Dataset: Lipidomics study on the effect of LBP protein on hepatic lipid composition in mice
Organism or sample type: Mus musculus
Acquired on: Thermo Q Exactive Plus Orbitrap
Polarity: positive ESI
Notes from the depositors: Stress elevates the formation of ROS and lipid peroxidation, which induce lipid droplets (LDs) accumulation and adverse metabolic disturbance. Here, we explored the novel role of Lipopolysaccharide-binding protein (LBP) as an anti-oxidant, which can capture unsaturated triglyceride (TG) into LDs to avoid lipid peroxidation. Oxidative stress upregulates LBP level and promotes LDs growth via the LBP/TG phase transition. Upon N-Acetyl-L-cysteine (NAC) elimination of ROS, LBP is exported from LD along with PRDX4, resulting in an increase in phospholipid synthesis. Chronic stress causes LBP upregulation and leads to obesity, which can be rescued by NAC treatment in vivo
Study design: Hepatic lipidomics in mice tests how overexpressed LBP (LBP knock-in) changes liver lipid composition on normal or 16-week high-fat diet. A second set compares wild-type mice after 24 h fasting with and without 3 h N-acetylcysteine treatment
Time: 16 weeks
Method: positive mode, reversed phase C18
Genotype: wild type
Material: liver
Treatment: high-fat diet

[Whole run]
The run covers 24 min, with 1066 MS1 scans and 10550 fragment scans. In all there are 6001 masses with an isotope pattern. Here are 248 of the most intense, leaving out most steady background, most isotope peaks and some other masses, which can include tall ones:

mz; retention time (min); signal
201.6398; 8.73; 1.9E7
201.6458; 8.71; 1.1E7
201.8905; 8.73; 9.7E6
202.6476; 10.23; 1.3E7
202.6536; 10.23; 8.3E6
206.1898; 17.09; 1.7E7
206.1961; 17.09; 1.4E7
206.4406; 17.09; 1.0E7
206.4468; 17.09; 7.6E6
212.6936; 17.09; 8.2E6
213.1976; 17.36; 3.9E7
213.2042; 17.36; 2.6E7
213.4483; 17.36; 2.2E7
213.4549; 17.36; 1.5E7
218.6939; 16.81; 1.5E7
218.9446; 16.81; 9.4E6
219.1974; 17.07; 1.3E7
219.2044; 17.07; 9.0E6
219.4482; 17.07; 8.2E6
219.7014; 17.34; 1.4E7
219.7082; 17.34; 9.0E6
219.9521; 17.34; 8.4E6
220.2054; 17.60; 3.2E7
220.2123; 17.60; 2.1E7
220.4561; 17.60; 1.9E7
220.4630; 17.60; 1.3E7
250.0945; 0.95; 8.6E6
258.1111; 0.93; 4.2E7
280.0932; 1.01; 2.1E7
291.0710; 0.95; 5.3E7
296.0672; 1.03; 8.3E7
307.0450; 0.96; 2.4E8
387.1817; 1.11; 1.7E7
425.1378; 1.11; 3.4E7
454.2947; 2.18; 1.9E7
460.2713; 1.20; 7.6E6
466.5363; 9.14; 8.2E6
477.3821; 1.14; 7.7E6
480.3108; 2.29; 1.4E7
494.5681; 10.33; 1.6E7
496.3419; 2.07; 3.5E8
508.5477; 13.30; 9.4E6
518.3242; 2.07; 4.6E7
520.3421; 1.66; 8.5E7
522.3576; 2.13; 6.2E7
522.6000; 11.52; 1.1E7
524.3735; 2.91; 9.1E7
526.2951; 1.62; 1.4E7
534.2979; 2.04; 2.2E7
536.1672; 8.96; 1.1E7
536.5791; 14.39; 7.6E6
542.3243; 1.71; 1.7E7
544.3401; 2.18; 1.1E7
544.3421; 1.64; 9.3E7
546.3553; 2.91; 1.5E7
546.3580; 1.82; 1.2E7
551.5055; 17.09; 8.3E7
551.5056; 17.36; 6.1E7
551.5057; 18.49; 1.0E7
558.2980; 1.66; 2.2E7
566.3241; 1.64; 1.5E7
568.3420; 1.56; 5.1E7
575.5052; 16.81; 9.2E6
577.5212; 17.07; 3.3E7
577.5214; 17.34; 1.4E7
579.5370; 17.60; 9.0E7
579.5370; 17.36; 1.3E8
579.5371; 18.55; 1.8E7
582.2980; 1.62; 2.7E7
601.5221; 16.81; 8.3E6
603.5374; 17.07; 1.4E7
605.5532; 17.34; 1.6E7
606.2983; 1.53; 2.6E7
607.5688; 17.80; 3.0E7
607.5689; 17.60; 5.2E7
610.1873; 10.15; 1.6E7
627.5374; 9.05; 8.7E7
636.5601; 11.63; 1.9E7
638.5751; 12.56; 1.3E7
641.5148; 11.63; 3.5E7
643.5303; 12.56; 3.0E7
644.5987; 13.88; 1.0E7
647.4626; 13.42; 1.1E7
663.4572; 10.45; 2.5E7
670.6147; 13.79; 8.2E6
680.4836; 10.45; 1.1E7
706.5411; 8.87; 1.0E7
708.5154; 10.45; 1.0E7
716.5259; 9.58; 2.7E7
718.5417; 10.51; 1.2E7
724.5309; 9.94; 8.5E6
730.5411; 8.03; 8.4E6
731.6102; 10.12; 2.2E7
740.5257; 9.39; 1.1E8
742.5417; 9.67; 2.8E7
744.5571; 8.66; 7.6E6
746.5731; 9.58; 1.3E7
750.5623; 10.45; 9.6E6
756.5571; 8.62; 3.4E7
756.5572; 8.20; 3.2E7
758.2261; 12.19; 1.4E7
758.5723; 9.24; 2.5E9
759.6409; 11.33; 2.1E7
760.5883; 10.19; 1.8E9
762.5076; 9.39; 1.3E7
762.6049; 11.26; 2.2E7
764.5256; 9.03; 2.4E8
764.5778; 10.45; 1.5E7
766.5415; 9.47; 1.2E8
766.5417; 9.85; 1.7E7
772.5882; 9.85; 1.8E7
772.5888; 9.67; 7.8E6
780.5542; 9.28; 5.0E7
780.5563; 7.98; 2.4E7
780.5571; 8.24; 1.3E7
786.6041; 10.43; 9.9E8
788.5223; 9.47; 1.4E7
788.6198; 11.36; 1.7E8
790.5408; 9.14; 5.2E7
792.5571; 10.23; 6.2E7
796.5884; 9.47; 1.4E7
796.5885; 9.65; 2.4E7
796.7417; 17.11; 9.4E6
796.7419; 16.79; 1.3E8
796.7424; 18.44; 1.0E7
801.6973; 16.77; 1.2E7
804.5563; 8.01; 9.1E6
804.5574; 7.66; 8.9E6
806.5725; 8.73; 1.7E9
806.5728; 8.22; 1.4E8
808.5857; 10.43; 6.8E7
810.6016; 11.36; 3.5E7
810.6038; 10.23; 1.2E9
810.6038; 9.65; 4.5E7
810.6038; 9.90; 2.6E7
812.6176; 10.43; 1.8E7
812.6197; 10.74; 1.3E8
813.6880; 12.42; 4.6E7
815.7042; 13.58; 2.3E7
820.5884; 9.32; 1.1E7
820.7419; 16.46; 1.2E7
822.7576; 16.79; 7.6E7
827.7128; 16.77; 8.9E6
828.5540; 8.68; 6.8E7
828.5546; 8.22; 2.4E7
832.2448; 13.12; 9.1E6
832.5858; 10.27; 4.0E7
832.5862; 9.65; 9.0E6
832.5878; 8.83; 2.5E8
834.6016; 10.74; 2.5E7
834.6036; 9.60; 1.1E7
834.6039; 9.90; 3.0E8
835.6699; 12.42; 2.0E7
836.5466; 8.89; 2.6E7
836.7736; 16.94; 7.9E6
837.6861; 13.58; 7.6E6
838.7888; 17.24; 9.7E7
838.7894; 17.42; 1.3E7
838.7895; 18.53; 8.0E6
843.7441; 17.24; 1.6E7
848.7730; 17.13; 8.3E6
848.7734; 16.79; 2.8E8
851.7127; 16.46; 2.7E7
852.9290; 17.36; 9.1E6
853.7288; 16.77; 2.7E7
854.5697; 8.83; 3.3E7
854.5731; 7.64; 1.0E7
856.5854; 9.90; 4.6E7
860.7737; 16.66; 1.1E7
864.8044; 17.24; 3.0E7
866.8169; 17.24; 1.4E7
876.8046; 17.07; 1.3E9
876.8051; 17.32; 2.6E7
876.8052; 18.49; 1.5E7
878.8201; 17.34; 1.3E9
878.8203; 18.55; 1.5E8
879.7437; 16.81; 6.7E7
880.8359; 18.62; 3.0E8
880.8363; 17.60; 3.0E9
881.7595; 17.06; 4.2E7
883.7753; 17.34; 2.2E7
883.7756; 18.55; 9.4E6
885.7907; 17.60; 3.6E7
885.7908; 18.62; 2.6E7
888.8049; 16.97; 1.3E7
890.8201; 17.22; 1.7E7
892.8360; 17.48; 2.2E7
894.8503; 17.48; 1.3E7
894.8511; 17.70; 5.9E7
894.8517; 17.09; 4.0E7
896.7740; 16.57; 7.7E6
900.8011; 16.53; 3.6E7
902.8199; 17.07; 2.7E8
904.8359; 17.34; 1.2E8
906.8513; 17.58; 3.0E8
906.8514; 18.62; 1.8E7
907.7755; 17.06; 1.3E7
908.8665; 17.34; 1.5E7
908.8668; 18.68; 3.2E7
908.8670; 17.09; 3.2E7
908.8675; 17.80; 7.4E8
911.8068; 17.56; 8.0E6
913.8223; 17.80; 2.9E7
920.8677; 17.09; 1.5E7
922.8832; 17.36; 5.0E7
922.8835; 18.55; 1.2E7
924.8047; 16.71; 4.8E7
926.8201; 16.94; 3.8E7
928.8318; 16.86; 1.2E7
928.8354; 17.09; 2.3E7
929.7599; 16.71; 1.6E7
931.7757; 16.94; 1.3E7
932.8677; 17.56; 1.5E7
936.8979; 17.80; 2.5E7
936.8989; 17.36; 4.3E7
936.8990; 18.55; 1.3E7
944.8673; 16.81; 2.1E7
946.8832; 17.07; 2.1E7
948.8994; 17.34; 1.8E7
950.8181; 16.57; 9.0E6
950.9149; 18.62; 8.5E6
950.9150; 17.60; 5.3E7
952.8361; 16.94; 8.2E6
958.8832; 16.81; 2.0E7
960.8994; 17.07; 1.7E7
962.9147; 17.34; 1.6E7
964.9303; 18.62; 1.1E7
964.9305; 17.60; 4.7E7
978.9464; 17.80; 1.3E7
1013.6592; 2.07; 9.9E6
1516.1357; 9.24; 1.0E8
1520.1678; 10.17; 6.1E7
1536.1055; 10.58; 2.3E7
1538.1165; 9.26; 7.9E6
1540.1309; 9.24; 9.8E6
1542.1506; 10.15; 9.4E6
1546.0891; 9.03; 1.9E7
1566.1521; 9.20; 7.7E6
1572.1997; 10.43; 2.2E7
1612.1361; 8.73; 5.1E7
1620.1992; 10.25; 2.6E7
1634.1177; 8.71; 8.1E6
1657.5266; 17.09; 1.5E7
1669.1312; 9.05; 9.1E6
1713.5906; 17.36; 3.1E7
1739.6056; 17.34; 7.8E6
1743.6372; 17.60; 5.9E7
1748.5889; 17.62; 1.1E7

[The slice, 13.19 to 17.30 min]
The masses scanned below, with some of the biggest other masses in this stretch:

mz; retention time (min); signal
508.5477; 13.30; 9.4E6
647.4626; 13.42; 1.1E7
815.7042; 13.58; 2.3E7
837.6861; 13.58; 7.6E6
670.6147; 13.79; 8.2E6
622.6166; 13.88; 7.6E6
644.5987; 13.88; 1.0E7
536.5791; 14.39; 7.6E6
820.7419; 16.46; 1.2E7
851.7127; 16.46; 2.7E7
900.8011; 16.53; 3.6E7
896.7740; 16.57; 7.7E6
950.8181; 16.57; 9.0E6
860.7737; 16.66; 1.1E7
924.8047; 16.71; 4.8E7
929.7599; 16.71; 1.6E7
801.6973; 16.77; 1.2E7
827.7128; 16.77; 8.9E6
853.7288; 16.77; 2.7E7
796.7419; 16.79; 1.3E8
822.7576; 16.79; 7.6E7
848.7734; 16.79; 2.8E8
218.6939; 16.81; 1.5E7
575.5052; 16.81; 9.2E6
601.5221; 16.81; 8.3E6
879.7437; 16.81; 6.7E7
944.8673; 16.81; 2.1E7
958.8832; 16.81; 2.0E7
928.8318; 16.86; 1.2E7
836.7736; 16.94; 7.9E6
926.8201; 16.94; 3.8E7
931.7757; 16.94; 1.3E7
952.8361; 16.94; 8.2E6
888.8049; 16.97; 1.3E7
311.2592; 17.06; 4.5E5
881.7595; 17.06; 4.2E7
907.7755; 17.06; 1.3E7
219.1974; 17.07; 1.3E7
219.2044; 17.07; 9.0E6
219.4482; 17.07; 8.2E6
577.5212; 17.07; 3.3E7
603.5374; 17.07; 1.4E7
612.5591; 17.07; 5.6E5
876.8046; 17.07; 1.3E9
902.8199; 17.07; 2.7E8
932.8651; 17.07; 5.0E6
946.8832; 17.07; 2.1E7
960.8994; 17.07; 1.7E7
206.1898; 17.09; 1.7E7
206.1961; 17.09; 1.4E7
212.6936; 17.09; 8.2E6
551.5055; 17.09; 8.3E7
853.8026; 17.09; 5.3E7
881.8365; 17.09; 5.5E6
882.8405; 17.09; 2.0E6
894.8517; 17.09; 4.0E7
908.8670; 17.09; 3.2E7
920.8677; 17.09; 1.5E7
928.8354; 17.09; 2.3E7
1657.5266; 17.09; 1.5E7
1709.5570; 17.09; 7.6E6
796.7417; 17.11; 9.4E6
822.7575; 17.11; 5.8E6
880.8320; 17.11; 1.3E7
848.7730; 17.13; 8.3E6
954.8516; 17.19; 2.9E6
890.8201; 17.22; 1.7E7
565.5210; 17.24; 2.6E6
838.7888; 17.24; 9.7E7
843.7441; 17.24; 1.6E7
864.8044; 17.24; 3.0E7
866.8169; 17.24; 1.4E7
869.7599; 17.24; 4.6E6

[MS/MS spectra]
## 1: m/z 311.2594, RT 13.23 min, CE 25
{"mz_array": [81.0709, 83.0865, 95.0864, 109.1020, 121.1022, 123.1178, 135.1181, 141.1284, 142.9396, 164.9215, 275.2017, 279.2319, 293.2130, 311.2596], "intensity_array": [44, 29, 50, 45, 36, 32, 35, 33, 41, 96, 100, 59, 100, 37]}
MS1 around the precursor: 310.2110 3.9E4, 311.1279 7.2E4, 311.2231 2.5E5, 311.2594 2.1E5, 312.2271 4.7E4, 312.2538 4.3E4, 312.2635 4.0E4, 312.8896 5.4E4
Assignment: Composition C19H35O3+; not identified further. Possibly formed in the source. The spectrum may be mixed.

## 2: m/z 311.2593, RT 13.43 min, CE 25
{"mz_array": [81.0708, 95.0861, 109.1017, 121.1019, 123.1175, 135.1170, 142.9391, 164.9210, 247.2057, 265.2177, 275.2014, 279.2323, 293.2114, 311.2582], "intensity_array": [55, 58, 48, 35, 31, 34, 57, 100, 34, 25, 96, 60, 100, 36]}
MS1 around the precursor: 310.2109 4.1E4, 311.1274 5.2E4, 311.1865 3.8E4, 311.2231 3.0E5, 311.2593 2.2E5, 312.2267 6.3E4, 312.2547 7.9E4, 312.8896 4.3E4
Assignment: Tentative composition C19H35O3+. This spectrum alone may not be enough to confirm it. The spectrum may be mixed.

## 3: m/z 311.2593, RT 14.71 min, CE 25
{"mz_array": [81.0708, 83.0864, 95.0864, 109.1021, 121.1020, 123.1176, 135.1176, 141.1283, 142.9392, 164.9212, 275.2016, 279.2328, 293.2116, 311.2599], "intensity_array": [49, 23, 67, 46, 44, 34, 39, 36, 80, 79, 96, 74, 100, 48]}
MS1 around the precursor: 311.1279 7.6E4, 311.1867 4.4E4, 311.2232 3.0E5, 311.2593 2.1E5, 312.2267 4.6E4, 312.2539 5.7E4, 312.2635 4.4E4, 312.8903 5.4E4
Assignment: Tentative composition C19H35O3+. This spectrum alone may not be enough to confirm it. The spectrum may be mixed.

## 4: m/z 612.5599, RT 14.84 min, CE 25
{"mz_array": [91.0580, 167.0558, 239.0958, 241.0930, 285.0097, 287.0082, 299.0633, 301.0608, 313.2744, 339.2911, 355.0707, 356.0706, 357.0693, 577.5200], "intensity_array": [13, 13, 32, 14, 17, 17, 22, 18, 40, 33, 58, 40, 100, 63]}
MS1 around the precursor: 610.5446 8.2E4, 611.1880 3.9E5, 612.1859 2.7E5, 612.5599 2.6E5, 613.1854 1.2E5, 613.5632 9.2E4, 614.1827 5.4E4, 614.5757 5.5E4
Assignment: Composition C37H74NO5+; not identified further. Some main peaks are unassigned, so the spectrum may be mixed. The spectrum may be mixed.

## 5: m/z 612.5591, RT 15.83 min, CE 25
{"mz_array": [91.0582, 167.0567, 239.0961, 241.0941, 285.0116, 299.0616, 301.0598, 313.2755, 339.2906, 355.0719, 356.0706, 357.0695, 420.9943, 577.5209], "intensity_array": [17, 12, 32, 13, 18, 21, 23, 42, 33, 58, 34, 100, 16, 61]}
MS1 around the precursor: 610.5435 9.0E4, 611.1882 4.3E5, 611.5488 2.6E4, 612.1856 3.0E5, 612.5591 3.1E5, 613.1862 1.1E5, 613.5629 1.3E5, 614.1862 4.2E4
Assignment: Composition C37H74NO5+; not identified further. Some main peaks are unassigned, so the spectrum may be mixed.

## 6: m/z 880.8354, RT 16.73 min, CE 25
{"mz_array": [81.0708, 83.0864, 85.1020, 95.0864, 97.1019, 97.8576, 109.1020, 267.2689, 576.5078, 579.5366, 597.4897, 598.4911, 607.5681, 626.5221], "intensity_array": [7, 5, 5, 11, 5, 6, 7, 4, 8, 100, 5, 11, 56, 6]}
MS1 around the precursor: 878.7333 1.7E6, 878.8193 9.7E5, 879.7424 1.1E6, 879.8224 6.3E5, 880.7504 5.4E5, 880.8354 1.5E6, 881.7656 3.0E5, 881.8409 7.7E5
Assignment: [M+NH4]+ of TG 52:0, C55H106O6 (rule-based lipid annotation).

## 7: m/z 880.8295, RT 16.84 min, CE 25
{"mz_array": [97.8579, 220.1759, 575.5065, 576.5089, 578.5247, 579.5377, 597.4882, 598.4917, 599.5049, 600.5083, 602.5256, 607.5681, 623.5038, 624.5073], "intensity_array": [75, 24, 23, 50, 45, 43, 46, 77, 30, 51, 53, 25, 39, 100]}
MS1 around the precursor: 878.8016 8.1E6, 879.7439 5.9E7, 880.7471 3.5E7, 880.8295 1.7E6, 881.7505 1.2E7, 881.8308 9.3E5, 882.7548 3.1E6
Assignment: Tentative composition C55H108NO6+. What was isolated is the M+2 isotope of that ion. The spectrum may be mixed.

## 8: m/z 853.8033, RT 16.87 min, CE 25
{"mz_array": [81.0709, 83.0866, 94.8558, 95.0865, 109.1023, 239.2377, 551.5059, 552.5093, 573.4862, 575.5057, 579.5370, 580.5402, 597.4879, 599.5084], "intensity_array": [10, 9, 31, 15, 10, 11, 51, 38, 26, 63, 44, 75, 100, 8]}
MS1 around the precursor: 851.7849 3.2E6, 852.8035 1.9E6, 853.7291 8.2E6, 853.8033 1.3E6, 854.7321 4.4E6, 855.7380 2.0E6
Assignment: Tentative composition C52H105N2O6+. Another ion of the same compound would help confirm this. The spectrum may be mixed.

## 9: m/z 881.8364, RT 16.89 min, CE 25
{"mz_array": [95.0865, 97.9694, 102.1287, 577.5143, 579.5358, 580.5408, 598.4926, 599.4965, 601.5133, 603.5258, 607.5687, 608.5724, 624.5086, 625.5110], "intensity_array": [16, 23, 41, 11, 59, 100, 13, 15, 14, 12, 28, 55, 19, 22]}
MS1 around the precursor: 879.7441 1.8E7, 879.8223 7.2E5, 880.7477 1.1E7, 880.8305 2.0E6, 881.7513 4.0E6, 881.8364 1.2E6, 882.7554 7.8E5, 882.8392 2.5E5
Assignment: Tentative composition C55H110NO6+. What was isolated is the M+1 isotope of that ion. The spectrum may be mixed.

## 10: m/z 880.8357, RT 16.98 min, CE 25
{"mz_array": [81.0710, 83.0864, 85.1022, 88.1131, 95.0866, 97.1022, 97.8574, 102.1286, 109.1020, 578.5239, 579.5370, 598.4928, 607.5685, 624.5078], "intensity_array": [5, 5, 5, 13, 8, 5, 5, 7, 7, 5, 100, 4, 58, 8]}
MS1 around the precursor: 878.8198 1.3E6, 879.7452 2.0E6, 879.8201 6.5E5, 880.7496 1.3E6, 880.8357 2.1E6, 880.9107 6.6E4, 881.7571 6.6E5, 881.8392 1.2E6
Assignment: Composition C55H110NO6+; not identified further.

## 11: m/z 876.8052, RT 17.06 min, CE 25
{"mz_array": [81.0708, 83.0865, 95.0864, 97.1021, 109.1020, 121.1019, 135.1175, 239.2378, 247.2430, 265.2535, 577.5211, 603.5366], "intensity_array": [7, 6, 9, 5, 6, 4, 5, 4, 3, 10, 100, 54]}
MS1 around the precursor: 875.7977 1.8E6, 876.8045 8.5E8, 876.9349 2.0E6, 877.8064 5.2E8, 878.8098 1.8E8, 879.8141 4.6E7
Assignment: triacylglycerol; TG 52:2; C55H102O6; [M+NH4]+.

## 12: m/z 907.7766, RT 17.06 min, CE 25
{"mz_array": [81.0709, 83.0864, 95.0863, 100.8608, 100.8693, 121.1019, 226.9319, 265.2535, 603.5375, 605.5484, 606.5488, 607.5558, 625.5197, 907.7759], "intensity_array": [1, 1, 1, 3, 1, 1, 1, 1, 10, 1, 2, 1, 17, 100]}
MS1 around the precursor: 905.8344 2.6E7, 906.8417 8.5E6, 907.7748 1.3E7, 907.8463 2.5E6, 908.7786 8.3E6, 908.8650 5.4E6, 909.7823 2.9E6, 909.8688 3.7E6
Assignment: Ion C57H104NaO6+, likely [M+Na]+ of C57H104O6; structure open. Class: Glycerolipids.

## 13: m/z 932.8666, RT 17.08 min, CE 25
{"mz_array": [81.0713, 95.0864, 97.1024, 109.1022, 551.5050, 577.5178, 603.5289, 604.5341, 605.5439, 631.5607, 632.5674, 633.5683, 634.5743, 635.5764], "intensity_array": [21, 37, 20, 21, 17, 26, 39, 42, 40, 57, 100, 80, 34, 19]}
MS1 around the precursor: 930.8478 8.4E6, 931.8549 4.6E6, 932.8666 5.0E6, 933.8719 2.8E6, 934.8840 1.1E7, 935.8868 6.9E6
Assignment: Composition C59H114NO6+; not identified further.

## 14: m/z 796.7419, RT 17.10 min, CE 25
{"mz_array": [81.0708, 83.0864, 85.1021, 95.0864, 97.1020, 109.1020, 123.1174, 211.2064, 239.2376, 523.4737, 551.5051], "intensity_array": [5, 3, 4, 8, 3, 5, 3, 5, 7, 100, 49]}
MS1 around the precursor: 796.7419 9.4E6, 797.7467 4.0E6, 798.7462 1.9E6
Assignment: triacylglycerol; TG 46:0; C49H94O6; [M+NH4]+.

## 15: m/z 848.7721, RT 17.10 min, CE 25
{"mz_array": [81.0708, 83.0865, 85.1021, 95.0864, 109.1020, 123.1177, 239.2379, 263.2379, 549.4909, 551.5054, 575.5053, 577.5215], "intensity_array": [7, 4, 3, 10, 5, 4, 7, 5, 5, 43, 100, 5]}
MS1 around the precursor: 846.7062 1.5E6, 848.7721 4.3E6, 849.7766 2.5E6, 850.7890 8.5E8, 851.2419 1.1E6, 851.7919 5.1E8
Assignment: triacylglycerol; TG 50:2; C53H98O6; [M+NH4]+.

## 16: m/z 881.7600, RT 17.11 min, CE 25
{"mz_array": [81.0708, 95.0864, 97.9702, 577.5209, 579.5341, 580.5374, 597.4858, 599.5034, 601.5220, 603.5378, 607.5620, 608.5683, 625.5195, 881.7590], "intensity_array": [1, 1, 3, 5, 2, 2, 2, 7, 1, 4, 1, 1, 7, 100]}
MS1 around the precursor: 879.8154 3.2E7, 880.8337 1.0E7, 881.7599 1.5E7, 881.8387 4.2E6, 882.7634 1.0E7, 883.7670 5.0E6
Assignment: Appears at about the same time as scan 11, and together they fit one molecule, C55H102O6, as [M+NH4]+ there and [M+Na]+ here. So this ion is probably C55H102NaO6+.

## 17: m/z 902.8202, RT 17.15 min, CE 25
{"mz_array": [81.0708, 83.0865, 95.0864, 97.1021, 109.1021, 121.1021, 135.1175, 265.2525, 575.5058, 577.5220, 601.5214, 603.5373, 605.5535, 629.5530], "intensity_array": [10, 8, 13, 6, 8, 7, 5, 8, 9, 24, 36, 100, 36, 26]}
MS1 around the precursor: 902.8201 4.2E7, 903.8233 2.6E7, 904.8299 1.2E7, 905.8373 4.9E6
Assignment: Comes out with scan 12, and the two masses fit one molecule, C57H104O6, as [M+Na]+ there and [M+NH4]+ here. Lipid: TG 54:3 (C57H104O6, [M+NH4]+).

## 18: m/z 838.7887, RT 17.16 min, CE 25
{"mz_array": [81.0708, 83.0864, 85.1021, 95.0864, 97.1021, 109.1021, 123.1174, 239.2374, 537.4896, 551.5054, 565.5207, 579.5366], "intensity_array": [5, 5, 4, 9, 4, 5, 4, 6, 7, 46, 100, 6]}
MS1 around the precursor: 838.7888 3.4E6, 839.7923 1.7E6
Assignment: Level 3: TG 49:0 | C52H100O6 | [M+NH4]+.

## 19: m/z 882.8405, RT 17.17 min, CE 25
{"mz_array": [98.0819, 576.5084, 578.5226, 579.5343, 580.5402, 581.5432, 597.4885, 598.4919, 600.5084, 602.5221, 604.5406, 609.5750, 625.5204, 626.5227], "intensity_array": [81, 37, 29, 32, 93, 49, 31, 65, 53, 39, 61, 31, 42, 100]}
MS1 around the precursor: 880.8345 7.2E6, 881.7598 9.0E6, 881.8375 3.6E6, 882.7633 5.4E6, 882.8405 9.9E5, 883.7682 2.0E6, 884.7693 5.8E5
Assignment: Composition C55H110NO6+; not identified further. What was isolated is the M+2 isotope of that ion. The spectrum may be mixed.

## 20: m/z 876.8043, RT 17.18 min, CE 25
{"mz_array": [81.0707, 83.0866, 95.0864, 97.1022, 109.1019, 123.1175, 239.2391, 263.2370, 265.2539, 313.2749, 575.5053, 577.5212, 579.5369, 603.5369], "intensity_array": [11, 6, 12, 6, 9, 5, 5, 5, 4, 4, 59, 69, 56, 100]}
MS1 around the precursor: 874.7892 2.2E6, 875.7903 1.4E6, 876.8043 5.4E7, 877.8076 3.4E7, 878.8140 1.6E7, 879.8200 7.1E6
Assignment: Level 3: TG 52:2 | C55H102O6 | [M+NH4]+.

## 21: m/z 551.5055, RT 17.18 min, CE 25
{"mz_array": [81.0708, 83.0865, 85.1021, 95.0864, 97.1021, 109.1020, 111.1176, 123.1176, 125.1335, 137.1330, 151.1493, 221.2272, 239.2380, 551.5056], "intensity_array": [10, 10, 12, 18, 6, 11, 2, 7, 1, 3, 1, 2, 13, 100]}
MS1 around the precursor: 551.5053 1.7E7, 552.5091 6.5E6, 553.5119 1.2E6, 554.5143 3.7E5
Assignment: Composition C35H67O4+; not identified further. Class: Glycerolipids.

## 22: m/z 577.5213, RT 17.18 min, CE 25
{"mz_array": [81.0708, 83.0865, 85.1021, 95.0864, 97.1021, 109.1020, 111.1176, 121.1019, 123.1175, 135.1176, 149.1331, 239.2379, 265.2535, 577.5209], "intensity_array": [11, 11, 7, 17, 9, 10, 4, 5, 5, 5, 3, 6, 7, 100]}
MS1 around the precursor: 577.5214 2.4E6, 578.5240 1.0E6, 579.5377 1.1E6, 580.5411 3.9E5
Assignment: Appears at about the same time as scan 17, whose fragments include this mass, so it may be a piece formed before the scan. From this scan alone: Composition C37H69O4+; not identified further. Class: Glycerolipids.

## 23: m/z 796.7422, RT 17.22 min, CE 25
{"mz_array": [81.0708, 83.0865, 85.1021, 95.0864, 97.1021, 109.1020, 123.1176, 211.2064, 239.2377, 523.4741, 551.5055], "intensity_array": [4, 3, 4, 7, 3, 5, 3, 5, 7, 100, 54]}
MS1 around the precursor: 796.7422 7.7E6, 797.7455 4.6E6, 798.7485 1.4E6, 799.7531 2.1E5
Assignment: [M+NH4]+ of TG 46:0, C49H94O6 (rule-based lipid annotation).

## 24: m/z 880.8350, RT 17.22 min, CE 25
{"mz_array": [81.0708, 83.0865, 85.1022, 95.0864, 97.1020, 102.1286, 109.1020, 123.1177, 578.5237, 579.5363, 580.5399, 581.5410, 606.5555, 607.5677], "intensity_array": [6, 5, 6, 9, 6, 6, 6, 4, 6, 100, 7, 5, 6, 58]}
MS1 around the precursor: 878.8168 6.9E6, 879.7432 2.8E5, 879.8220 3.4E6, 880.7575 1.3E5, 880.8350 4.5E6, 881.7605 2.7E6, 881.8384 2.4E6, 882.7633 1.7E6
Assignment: triacylglycerol; TG 52:0; C55H106O6; [M+NH4]+.

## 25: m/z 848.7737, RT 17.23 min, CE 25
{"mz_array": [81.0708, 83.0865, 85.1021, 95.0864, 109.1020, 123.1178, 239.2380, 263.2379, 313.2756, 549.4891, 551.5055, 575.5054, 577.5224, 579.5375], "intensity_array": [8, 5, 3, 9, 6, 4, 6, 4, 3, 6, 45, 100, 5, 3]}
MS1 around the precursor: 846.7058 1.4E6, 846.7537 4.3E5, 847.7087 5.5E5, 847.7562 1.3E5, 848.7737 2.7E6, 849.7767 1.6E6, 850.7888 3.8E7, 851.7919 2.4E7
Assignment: [M+NH4]+ of TG 50:2, C53H98O6 (rule-based lipid annotation).

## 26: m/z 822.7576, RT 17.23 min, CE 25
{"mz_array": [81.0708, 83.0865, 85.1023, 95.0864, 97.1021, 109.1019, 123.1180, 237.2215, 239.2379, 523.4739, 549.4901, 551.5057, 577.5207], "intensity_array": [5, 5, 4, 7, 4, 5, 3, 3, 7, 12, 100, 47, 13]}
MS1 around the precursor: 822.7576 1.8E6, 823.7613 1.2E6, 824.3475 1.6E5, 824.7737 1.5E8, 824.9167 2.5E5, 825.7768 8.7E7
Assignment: triacylglycerol; TG 48:1; C51H96O6; [M+NH4]+.

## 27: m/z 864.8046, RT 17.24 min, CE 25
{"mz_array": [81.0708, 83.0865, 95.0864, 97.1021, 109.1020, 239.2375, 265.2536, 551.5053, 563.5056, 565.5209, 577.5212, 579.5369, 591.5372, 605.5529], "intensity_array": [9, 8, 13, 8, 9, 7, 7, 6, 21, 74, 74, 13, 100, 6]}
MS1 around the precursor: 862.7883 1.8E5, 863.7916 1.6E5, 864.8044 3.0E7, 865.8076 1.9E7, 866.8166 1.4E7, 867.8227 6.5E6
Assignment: [M+NH4]+ of TG 51:1, C54H102O6 (rule-based lipid annotation).

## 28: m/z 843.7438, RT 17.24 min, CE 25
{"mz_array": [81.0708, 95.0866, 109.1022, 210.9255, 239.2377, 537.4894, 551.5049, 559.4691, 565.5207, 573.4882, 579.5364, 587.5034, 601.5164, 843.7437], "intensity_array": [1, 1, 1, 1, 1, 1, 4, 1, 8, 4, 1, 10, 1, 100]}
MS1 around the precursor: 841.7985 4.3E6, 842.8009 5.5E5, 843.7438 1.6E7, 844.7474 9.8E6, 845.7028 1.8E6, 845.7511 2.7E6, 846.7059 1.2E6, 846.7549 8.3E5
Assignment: Comes out with scan 18, and the two masses fit one molecule, C52H100O6, as [M+NH4]+ there and [M+Na]+ here. So this ion is probably C52H100NaO6+.

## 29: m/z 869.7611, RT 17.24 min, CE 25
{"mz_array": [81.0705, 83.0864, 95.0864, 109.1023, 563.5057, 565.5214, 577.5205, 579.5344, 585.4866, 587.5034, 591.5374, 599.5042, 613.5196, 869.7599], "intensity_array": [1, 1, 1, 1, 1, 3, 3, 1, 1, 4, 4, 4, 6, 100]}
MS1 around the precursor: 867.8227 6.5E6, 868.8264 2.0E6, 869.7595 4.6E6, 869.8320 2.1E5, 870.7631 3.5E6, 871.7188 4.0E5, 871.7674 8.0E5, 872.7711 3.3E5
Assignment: Comes out with scan 27, and the two masses fit one molecule, C54H102O6, as [M+NH4]+ there and [M+Na]+ here. So this ion is probably C54H102NaO6+.

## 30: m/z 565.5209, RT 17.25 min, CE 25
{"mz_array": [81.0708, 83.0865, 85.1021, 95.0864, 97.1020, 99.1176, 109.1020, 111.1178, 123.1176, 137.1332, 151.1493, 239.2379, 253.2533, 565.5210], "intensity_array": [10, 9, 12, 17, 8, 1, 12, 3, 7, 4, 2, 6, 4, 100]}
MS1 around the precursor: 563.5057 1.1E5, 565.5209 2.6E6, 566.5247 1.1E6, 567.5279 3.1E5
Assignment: Composition C36H69O4+; not identified further. Class: Glycerolipids.

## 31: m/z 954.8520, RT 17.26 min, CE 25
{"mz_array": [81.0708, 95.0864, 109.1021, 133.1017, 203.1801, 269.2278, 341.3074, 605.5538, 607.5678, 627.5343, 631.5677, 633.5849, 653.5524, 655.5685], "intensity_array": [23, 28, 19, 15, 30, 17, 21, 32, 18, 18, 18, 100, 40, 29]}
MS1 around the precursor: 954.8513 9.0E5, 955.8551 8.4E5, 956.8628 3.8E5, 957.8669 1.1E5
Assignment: [M+NH4]+ of TG 58:5, C61H108O6 (rule-based lipid annotation).

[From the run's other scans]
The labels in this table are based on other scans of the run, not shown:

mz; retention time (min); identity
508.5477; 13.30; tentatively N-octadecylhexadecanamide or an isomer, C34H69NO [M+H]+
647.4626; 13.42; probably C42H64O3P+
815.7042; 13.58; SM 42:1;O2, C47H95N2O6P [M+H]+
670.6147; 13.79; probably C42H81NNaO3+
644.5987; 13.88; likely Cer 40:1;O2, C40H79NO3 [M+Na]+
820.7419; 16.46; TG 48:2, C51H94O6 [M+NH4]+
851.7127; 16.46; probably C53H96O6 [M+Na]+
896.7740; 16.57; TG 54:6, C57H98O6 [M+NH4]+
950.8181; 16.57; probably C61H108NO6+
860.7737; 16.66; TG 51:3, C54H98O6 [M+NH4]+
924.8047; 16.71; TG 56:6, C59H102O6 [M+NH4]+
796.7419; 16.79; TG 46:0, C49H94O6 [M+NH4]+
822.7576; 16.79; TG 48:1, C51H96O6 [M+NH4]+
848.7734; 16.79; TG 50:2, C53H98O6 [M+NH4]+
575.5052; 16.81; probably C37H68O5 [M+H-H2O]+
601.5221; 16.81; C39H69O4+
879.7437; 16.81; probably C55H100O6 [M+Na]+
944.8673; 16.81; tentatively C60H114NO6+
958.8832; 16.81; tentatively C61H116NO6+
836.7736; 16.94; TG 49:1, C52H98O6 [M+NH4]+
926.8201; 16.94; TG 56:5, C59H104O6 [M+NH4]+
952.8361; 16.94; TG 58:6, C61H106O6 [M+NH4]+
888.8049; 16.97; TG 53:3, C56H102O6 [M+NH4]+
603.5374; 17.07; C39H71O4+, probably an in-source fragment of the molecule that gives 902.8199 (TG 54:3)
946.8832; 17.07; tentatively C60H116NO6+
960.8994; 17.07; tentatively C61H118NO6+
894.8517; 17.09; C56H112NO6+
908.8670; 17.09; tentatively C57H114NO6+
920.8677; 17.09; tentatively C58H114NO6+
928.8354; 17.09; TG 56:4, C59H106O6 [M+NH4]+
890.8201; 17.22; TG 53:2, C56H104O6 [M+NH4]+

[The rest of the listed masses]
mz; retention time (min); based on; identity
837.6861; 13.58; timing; probably [M+Na]+ of the molecule that gives 815.7042 (SM 42:1;O2)
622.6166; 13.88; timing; probably [M+H]+ of the molecule that gives 644.5987 (likely Cer 40:1;O2)
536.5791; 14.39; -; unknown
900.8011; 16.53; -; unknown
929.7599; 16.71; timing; probably [M+Na]+ of the molecule that gives 924.8047 (TG 56:6)
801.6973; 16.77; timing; probably [M+Na]+ of the molecule that gives 796.7419 (TG 46:0)
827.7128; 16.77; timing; probably [M+Na]+ of the molecule that gives 822.7576 (TG 48:1)
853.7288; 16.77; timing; probably [M+Na]+ of the molecule that gives 848.7734 (TG 50:2)
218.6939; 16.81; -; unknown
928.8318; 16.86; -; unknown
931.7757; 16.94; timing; probably [M+Na]+ of the molecule that gives 926.8201 (TG 56:5)
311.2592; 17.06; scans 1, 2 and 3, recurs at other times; probably C19H35O3+ (the spectrum may be mixed) (perhaps background, or a peak's tail)
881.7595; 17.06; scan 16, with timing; probably [M+Na]+ of the molecule that gives 876.8046 (TG 52:2)
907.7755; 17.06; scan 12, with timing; probably [M+Na]+ of the molecule that gives 902.8199 (TG 54:3)
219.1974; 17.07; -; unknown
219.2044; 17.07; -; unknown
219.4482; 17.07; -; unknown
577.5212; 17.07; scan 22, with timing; C37H69O4+, probably an in-source fragment of the molecule that gives 902.8199 (TG 54:3)
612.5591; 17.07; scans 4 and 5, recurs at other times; probably C37H74NO5+ (the spectrum may be mixed) (perhaps background, or a peak's tail)
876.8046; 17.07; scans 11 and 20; TG 52:2, C55H102O6 [M+NH4]+
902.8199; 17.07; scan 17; TG 54:3, C57H104O6 [M+NH4]+
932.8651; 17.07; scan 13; C59H114NO6+
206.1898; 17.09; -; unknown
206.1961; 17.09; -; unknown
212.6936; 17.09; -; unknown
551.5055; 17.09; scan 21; C35H67O4+
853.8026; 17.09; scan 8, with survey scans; probably an isotope peak of 850.7890, and not the ion that its scan alone suggests
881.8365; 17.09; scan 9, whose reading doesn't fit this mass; unknown
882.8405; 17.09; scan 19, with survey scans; probably an isotope peak of 881.8365
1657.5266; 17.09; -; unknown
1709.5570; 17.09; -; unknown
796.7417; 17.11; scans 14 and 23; TG 46:0, C49H94O6 [M+NH4]+
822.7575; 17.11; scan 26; TG 48:1, C51H96O6 [M+NH4]+
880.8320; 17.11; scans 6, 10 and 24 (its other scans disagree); TG 52:0, C55H106O6 [M+NH4]+
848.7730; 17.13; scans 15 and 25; TG 50:2, C53H98O6 [M+NH4]+
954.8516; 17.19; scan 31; TG 58:5, C61H108O6 [M+NH4]+
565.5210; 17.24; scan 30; C36H69O4+
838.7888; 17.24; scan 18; TG 49:0, C52H100O6 [M+NH4]+
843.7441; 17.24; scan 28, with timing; probably [M+Na]+ of the molecule that gives 838.7888 (TG 49:0)
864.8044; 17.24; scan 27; TG 51:1, C54H102O6 [M+NH4]+
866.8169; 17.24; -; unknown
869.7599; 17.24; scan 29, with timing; probably [M+Na]+ of the molecule that gives 864.8044 (TG 51:1)

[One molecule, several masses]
- At 13.58 min, 2 masses probably come from one molecule, SM 42:1;O2 (C47H95N2O6P): 815.7042 [M+H]+ and 837.6861 [M+Na]+.
- At 13.88 min, 2 masses probably come from one molecule, likely Cer 40:1;O2 (C40H79NO3): 644.5987 [M+Na]+ and 622.6166 [M+H]+.
- At 16.71 min, 2 masses probably come from one molecule, TG 56:6 (C59H102O6): 924.8047 [M+NH4]+ and 929.7599 [M+Na]+.
- At 16.79 min, 2 masses probably come from one molecule, TG 50:2 (C53H98O6): 848.7734 [M+NH4]+ and 853.7288 [M+Na]+.
- At 16.79 min, 2 masses probably come from one molecule, TG 46:0 (C49H94O6): 796.7419 [M+NH4]+ and 801.6973 [M+Na]+.
- At 16.79 min, 2 masses probably come from one molecule, TG 48:1 (C51H96O6): 822.7576 [M+NH4]+ and 827.7128 [M+Na]+.
- At 16.94 min, 2 masses probably come from one molecule, TG 56:5 (C59H104O6): 926.8201 [M+NH4]+ and 931.7757 [M+Na]+.
- At 17.07 min, 2 masses probably come from one molecule, TG 52:2 (C55H102O6): 876.8046 [M+NH4]+ and 881.7595 [M+Na]+.
- At 17.07 min, 4 masses probably come from one molecule, TG 54:3 (C57H104O6): 902.8199 [M+NH4]+, 907.7755 [M+Na]+, 577.5212 fragment and 603.5374 fragment.
- At 17.24 min, 2 masses probably come from one molecule, TG 49:0 (C52H100O6): 838.7888 [M+NH4]+ and 843.7441 [M+Na]+.
- At 17.24 min, 2 masses probably come from one molecule, TG 51:1 (C54H102O6): 864.8044 [M+NH4]+ and 869.7599 [M+Na]+.